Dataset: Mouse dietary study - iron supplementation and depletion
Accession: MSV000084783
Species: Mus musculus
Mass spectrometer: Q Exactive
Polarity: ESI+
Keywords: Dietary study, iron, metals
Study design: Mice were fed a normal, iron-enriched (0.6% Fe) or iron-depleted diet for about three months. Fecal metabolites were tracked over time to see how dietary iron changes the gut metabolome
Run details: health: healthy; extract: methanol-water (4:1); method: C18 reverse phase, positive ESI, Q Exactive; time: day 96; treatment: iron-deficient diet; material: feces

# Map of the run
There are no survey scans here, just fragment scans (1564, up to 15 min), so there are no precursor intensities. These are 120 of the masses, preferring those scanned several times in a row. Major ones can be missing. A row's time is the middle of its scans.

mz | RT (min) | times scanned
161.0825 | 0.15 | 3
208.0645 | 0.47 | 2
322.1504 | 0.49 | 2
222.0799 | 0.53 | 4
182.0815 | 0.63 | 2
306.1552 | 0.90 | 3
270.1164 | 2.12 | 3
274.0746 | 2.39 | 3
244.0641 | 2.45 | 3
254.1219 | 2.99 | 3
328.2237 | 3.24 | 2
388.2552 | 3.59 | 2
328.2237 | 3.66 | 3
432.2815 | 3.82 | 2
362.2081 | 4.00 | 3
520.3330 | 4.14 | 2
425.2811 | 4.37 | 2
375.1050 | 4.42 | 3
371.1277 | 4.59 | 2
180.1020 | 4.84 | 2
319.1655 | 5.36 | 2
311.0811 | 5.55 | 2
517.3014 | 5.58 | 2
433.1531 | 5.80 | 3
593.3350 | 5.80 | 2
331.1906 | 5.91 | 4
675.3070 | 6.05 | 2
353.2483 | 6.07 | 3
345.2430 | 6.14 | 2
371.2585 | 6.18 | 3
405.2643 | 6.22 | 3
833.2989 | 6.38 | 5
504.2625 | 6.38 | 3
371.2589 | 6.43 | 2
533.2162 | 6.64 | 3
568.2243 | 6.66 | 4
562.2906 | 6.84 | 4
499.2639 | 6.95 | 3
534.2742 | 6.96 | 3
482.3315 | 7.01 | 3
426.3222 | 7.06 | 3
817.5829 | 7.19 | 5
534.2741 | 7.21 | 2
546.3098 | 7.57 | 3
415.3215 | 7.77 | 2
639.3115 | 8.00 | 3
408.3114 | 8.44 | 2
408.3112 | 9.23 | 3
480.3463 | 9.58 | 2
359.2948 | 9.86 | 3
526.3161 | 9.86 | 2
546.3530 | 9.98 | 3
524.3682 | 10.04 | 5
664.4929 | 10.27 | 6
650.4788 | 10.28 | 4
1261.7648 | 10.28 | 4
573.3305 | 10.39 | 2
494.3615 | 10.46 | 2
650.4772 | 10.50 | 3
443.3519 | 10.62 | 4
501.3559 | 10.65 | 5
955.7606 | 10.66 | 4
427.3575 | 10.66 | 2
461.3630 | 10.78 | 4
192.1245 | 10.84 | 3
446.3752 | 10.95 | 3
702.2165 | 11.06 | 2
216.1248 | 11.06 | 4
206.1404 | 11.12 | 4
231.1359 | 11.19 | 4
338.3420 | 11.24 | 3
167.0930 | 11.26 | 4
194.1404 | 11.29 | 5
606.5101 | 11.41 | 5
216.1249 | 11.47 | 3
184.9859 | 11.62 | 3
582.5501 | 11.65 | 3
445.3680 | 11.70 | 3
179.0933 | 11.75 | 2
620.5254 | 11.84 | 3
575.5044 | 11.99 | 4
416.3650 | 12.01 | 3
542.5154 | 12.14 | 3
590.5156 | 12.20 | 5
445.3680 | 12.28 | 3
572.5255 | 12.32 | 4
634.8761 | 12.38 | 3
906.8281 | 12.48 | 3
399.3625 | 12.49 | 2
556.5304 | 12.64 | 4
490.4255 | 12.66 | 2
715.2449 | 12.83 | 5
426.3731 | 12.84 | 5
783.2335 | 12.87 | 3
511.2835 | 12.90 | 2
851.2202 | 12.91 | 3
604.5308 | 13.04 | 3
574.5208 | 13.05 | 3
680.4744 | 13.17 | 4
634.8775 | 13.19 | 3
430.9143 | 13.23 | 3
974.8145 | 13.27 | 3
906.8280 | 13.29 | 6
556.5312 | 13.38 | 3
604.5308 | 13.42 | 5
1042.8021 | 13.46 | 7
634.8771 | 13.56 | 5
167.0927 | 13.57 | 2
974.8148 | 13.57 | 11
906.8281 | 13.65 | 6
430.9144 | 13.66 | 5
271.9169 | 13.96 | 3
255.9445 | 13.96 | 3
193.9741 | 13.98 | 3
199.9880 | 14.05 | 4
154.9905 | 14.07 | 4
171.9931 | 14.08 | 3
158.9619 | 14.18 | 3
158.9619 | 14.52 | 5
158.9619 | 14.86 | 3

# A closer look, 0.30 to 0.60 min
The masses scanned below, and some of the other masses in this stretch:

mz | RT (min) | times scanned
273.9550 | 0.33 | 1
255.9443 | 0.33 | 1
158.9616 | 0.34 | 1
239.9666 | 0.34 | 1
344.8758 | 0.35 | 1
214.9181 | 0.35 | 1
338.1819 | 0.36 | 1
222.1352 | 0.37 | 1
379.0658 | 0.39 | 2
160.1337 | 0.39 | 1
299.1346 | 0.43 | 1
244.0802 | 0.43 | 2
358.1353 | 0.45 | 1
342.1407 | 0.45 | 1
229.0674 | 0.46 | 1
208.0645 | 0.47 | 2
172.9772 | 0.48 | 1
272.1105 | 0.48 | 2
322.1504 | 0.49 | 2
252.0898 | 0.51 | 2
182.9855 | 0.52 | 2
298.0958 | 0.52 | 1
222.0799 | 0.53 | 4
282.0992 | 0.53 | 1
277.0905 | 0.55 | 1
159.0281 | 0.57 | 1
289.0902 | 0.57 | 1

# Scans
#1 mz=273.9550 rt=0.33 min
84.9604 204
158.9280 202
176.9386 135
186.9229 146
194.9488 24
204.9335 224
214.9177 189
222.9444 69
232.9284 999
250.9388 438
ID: Reads as inorganic or metal-containing ion. Estimated probability 0.80.

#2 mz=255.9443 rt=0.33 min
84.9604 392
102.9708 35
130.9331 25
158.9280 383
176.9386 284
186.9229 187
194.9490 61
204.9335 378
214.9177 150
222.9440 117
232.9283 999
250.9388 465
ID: Reads as inorganic or metal-containing ion. Estimated probability 0.80.

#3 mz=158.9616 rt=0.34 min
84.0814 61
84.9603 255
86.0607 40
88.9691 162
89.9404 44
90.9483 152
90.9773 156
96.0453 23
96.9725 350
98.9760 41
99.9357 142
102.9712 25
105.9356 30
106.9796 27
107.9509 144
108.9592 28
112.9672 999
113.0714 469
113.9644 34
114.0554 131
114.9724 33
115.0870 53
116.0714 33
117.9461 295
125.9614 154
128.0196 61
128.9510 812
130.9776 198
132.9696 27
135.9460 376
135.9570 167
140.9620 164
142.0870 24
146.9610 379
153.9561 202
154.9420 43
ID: Reads as salt cluster ion. Estimated probability 0.80.

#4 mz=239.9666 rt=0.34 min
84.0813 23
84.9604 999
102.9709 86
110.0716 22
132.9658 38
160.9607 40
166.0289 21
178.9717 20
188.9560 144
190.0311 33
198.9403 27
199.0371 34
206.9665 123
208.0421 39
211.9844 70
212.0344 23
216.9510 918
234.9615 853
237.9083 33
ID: Reads as inorganic or metal-containing ion. Estimated probability 0.80.

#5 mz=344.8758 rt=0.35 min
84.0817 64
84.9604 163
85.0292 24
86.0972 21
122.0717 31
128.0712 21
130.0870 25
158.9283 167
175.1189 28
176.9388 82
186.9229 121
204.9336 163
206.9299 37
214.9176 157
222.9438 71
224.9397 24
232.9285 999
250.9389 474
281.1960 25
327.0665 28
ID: Reads as inorganic or metal-containing ion. Estimated probability 0.80.

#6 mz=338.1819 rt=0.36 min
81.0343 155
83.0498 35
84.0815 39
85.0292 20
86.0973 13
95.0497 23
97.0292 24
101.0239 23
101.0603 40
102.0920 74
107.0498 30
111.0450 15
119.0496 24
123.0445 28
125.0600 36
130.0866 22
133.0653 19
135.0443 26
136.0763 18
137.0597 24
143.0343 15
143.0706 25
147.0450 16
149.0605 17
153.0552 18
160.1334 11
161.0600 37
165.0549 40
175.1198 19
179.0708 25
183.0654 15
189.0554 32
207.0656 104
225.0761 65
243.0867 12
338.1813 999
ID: Small ions: 143.0706 C7H11O3+, 136.0763 C8H10NO+, 130.0866 C6H12NO2+, 125.0600 C7H9O2+, 123.0445 C7H7O2+, 111.0450 C6H7O2+, 107.0498 C7H7O+, 102.0920 C5H12NO+, 101.0603 C5H9O2+, 101.0239 C4H5O3+, 97.0292 C5H5O2+, 95.0497 C6H7O+, 86.0973 C5H12N+, 85.0292 C4H5O2+, 84.0815 C5H10N+, 83.0498 C5H7O+, 81.0343 C5H5O+. Commonly read as 84.0815 (lysine or pipecolate immonium), though other structures fit. Formula: undetermined. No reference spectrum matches.

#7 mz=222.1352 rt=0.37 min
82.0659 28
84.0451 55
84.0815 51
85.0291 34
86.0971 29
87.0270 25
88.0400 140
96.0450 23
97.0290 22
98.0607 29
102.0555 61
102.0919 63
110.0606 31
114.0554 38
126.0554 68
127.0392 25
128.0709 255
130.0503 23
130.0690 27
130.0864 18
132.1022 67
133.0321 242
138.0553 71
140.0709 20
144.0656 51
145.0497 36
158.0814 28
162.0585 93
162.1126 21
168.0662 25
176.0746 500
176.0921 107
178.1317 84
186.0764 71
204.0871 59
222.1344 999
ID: Small ions: 132.1022 C6H14NO2+, 102.0919 C5H12NO+, 102.0555 C4H8NO2+, 88.0400 C3H6NO2+, 86.0971 C5H12N+, 84.0815 C5H10N+. Formula: undetermined. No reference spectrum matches.

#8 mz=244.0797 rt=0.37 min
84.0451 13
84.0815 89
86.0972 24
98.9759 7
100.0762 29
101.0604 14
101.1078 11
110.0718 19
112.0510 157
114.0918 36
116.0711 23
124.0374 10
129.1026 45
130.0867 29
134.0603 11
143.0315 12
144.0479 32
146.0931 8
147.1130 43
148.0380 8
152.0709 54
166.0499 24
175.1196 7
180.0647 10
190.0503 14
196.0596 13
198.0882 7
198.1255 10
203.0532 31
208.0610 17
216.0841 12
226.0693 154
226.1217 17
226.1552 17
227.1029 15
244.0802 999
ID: Ion C8H15NNaO6+, likely [M+Na]+ of C8H15NO6; structure open. Estimated probability 0.93.
Ranked candidates for C8H15NO6 [M+Na]+: N-Acetyl-D-Mannosamine, CC(=O)NC(C=O)C(O)C(O)C(O)CO, p=0.18; N-acetylglucosamine, CC(=O)NC1C(O)OC(CO)C(O)C1O, p=0.10; something else, p=0.72
Annotated peaks: 244.0802 = precursor; 226.0693 = C8H13NNaO5+ (loss of H2O); 216.0841 = C7H15NNaO5+ (loss of CO); 203.0532 = C6H12NaO6+ (loss of C2H3N); 196.0596 = C7H11NNaO4+ (loss of CH4O2); 180.0647 = C7H11NNaO3+ (loss of CH2O2 + H2O); 166.0499 = C8H8NO3+; 152.0709 = C8H10NO2+; 143.0315 = C4H8NaO4+; 134.0603 = C8H8NO+; 130.0867 = C6H12NO2+; 124.0374 = C4H7NNaO2+; 116.0711 = C5H10NO2+; 114.0918 = C6H12NO+; 101.0604 = C5H9O2+; 100.0762 = C5H10NO+; 86.0972 = C5H12N+; 84.0815 = C5H10N+; 84.0451 = C4H6NO+

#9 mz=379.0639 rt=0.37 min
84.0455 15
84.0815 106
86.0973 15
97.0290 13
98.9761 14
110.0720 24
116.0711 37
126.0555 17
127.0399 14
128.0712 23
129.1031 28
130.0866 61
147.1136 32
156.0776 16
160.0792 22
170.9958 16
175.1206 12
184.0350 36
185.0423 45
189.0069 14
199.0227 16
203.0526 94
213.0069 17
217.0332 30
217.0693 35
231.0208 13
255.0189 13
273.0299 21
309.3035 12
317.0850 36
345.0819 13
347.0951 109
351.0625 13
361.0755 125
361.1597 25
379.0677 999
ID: Small ions: 147.1136 C6H15N2O2+, 130.0866 C6H12NO2+, 129.1031 C6H13N2O+, 128.0712 C6H10NO2+, 127.0399 C6H7O3+, 126.0555 C6H8NO2+, 116.0711 C5H10NO2+, 97.0290 C5H5O2+, 86.0973 C5H12N+, 84.0815 C5H10N+. Commonly read as 84.0815 (lysine or pipecolate immonium), though other structures fit. Formula: undetermined. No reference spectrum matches.

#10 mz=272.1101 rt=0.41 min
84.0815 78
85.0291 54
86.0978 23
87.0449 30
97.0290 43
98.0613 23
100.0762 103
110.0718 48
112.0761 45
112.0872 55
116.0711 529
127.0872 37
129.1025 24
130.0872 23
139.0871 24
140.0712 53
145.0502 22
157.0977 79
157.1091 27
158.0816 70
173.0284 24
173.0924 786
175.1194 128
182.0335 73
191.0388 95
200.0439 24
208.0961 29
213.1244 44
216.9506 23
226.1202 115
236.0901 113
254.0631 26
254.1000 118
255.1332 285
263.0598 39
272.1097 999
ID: Mass differences fit H2O to 254.1000, 2 H2O to 236.0901. Small ions: 158.0816 C7H12NO3+, 116.0711 C5H10NO2+, 112.0761 C6H10NO+, 100.0762 C5H10NO+, 85.0291 C4H5O2+, 84.0815 C5H10N+. Formula: undetermined. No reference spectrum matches.

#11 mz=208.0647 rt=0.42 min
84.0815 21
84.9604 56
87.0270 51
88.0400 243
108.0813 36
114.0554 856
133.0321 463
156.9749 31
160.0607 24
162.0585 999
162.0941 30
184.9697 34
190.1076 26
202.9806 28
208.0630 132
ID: Tentatively 2-(carboxymethylamino)-4-methylsulfanylbutanoic acid, CSCCC(NCC(=O)O)C(=O)O (C7H13NO4S, [M+H]+). Estimated probability 0.60. Likely class: Carboxylic acids and derivatives.
Ranked candidates for C7H13NO4S [M+H]+: 2-(carboxymethylamino)-4-methylsulfanylbutanoic acid, CSCCC(NCC(=O)O)C(=O)O, p=0.60; something else, p=0.40
Annotated peaks: 208.0630 = precursor; 162.0585 = C6H12NO2S+ (loss of CH2O2); 133.0321 = C5H9O2S+ (loss of C2H5NO2); 114.0554 = C5H8NO2+ (loss of C2H6O2S); 88.0400 = C3H6NO2+; 87.0270 = C4H7S+

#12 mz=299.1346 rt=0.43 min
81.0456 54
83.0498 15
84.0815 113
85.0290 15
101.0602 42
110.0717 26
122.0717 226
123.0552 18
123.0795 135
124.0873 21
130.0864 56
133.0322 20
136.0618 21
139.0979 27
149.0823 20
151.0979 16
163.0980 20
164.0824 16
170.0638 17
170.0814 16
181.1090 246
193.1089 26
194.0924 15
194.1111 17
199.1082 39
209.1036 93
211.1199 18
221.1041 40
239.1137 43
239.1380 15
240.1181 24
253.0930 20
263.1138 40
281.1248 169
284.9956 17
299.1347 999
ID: Mass differences fit H2O to 281.1248, 2 H2O to 263.1138, C2H4O2 to 239.1137. Tentative formulas, best first: C12H19N4O5+ 0.66. The first would be C12H18N4O5 as [M+H]+. If C12H19N4O5+: fragments: 281.1248 C12H17N4O4+, 263.1138 C12H15N4O3+, 253.0930 C10H13N4O4+, 239.1137 C10H15N4O3+, 221.1041 C10H13N4O2+, 211.1199 C9H15N4O2+, 209.1036 C9H13N4O2+, 199.1082 C9H15N2O3+, 194.0924 C9H12N3O2+, 193.1089 C9H13N4O+, 181.1090 C8H13N4O+, 170.0814 C8H12NO3+, 164.0824 C8H10N3O+, 139.0979 C6H11N4+, 136.0618 C4H10NO4+, 130.0864 C6H12NO2+, 124.0873 C6H10N3+, 123.0552 C6H7N2O+, 122.0717 C6H8N3+, 110.0717 C5H8N3+, 101.0602 C5H9O2+, 85.0290 C4H5O2+, 84.0815 C5H10N+, 81.0456 C4H5N2+. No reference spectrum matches.

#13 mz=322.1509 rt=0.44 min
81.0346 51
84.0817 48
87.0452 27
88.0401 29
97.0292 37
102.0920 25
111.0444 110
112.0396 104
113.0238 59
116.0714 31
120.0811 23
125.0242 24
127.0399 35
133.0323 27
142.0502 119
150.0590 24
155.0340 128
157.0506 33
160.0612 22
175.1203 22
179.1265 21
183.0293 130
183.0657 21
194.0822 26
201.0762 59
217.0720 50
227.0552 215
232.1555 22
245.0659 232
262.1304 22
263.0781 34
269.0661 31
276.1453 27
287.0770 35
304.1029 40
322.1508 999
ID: Best ion formula, uncertain: C13H24NO8+. Estimated probability 0.75.
Annotated peaks: 322.1508 = precursor; 276.1453 = C12H22NO6+ (loss of CH2O2); 263.0781 = C10H15O8+ (loss of C3H9N); 262.1304 = C11H20NO6+ (loss of C2H4O2); 245.0659 = C10H13O7+; 232.1555 = C11H22NO4+ (loss of C2H2O4); 227.0552 = C10H11O6+; 217.0720 = C9H13O6+; 201.0762 = C9H13O5+; 194.0822 = C10H12NO3+; 160.0612 = C6H10NO4+; 157.0506 = C7H9O4+; 155.0340 = C7H7O4+; 142.0502 = C6H8NO3+; 127.0399 = C6H7O3+; 125.0242 = C6H5O3+; 120.0811 = C8H10N+; 116.0714 = C5H10NO2+; 113.0238 = C5H5O3+; 112.0396 = C5H6NO2+; 111.0444 = C6H7O2+; 102.0920 = C5H12NO+; 97.0292 = C5H5O2+; 88.0401 = C3H6NO2+; 87.0452 = C4H7O2+; 84.0817 = C5H10N+; 81.0346 = C5H5O+

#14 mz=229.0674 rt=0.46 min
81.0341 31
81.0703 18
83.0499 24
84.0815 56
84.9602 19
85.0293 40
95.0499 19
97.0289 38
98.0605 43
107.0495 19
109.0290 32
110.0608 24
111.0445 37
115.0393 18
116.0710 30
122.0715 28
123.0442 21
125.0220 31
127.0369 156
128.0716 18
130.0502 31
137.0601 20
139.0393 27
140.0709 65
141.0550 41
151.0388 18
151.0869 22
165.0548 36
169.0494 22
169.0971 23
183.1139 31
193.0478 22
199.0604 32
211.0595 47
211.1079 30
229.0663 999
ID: Mass differences fit 2 H2O to 193.0478. Small ions: 115.0393 C5H7O3+, 85.0293 C4H5O2+, 83.0499 C5H7O+. Formula: undetermined. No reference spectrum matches.

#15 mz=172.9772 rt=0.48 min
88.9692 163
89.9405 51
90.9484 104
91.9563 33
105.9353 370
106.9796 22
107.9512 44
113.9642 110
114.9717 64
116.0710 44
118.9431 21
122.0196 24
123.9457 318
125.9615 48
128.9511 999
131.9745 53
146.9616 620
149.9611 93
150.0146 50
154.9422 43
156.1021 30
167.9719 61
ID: Reads as inorganic or metal-containing ion. Estimated probability 0.80.

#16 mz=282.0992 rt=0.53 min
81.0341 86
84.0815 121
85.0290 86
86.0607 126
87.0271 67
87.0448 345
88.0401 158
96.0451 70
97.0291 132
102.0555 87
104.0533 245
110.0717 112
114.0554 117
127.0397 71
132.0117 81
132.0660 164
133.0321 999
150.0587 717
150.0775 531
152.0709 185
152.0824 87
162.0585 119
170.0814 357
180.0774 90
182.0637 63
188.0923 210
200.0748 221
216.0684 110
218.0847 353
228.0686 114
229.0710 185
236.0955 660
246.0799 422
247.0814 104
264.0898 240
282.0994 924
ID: Mass differences fit H2O to 264.0898, 2 H2O to 246.0799, CH2O2 to 236.0955, CH2O2 + H2O to 218.0847. Small ions: 152.0824 C7H10N3O+, 152.0709 C8H10NO2+, 132.0660 C5H10NO3+, 127.0397 C6H7O3+, 114.0554 C5H8NO2+, 110.0717 C5H8N3+, 102.0555 C4H8NO2+, 97.0291 C5H5O2+, 96.0451 C5H6NO+, 88.0401 C3H6NO2+, 87.0448 C4H7O2+, 86.0607 C4H8NO+, 85.0290 C4H5O2+, 84.0815 C5H10N+, 81.0341 C5H5O+. Formula: undetermined. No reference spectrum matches.

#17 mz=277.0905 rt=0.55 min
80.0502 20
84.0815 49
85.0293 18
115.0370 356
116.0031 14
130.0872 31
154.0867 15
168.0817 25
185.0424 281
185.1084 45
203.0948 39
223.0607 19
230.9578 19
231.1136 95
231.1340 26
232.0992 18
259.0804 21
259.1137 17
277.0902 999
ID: Mass differences fit C6H10O5 to 115.0370. Small ions: 130.0872 C6H12NO2+, 85.0293 C4H5O2+, 84.0815 C5H10N+, 80.0502 C5H6N+. Formula: undetermined. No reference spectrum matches.

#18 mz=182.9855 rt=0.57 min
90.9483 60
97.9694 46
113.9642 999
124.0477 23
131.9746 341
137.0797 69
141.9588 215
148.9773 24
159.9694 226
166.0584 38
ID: Reads as inorganic or metal-containing ion. Estimated probability 0.80.

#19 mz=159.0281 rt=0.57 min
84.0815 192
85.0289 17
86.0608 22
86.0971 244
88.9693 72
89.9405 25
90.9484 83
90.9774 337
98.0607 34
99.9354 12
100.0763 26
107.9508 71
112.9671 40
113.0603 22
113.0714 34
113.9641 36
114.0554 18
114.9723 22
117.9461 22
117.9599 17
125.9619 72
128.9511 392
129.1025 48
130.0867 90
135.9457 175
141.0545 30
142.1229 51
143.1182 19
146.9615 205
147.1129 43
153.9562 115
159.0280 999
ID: Reads as inorganic or metal-containing ion. Estimated probability 0.80.

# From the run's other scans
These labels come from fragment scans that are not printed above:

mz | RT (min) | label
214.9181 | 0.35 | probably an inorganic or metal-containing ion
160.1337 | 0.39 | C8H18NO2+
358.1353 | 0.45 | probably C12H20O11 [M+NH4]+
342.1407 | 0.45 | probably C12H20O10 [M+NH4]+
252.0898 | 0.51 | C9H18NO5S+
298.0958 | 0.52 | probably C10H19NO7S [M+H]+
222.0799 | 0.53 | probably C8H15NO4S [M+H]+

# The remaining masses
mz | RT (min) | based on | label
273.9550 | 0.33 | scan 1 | probably an inorganic or metal-containing ion
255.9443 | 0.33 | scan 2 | probably an inorganic or metal-containing ion
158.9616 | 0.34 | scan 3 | probably a salt cluster ion
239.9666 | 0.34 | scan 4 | probably an inorganic or metal-containing ion
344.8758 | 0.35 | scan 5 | probably an inorganic or metal-containing ion
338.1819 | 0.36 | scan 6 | not assigned
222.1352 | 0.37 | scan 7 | not assigned
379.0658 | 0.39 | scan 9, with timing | probably [M+K]+ of the molecule that gives 358.1353 (C12H20O11)
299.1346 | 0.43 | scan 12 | not assigned
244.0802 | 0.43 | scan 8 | probably C8H15NO6 [M+Na]+
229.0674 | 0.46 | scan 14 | not assigned
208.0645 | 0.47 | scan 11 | tentatively 2-(carboxymethylamino)-4-methylsulfanylbutanoic acid, C7H13NO4S [M+H]+
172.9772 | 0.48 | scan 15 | probably an inorganic or metal-containing ion
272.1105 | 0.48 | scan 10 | not assigned
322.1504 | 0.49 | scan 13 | tentatively C13H24NO8+
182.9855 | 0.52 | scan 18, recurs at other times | probably an inorganic or metal-containing ion (perhaps background, or a peak's tail)
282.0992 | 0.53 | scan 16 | not assigned
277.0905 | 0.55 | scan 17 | not assigned
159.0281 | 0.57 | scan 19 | probably an inorganic or metal-containing ion
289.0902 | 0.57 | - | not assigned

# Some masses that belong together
- At 0.45 min, 2 masses probably come from one molecule, C12H20O11: 358.1353 [M+NH4]+ and 379.0658 [M+K]+.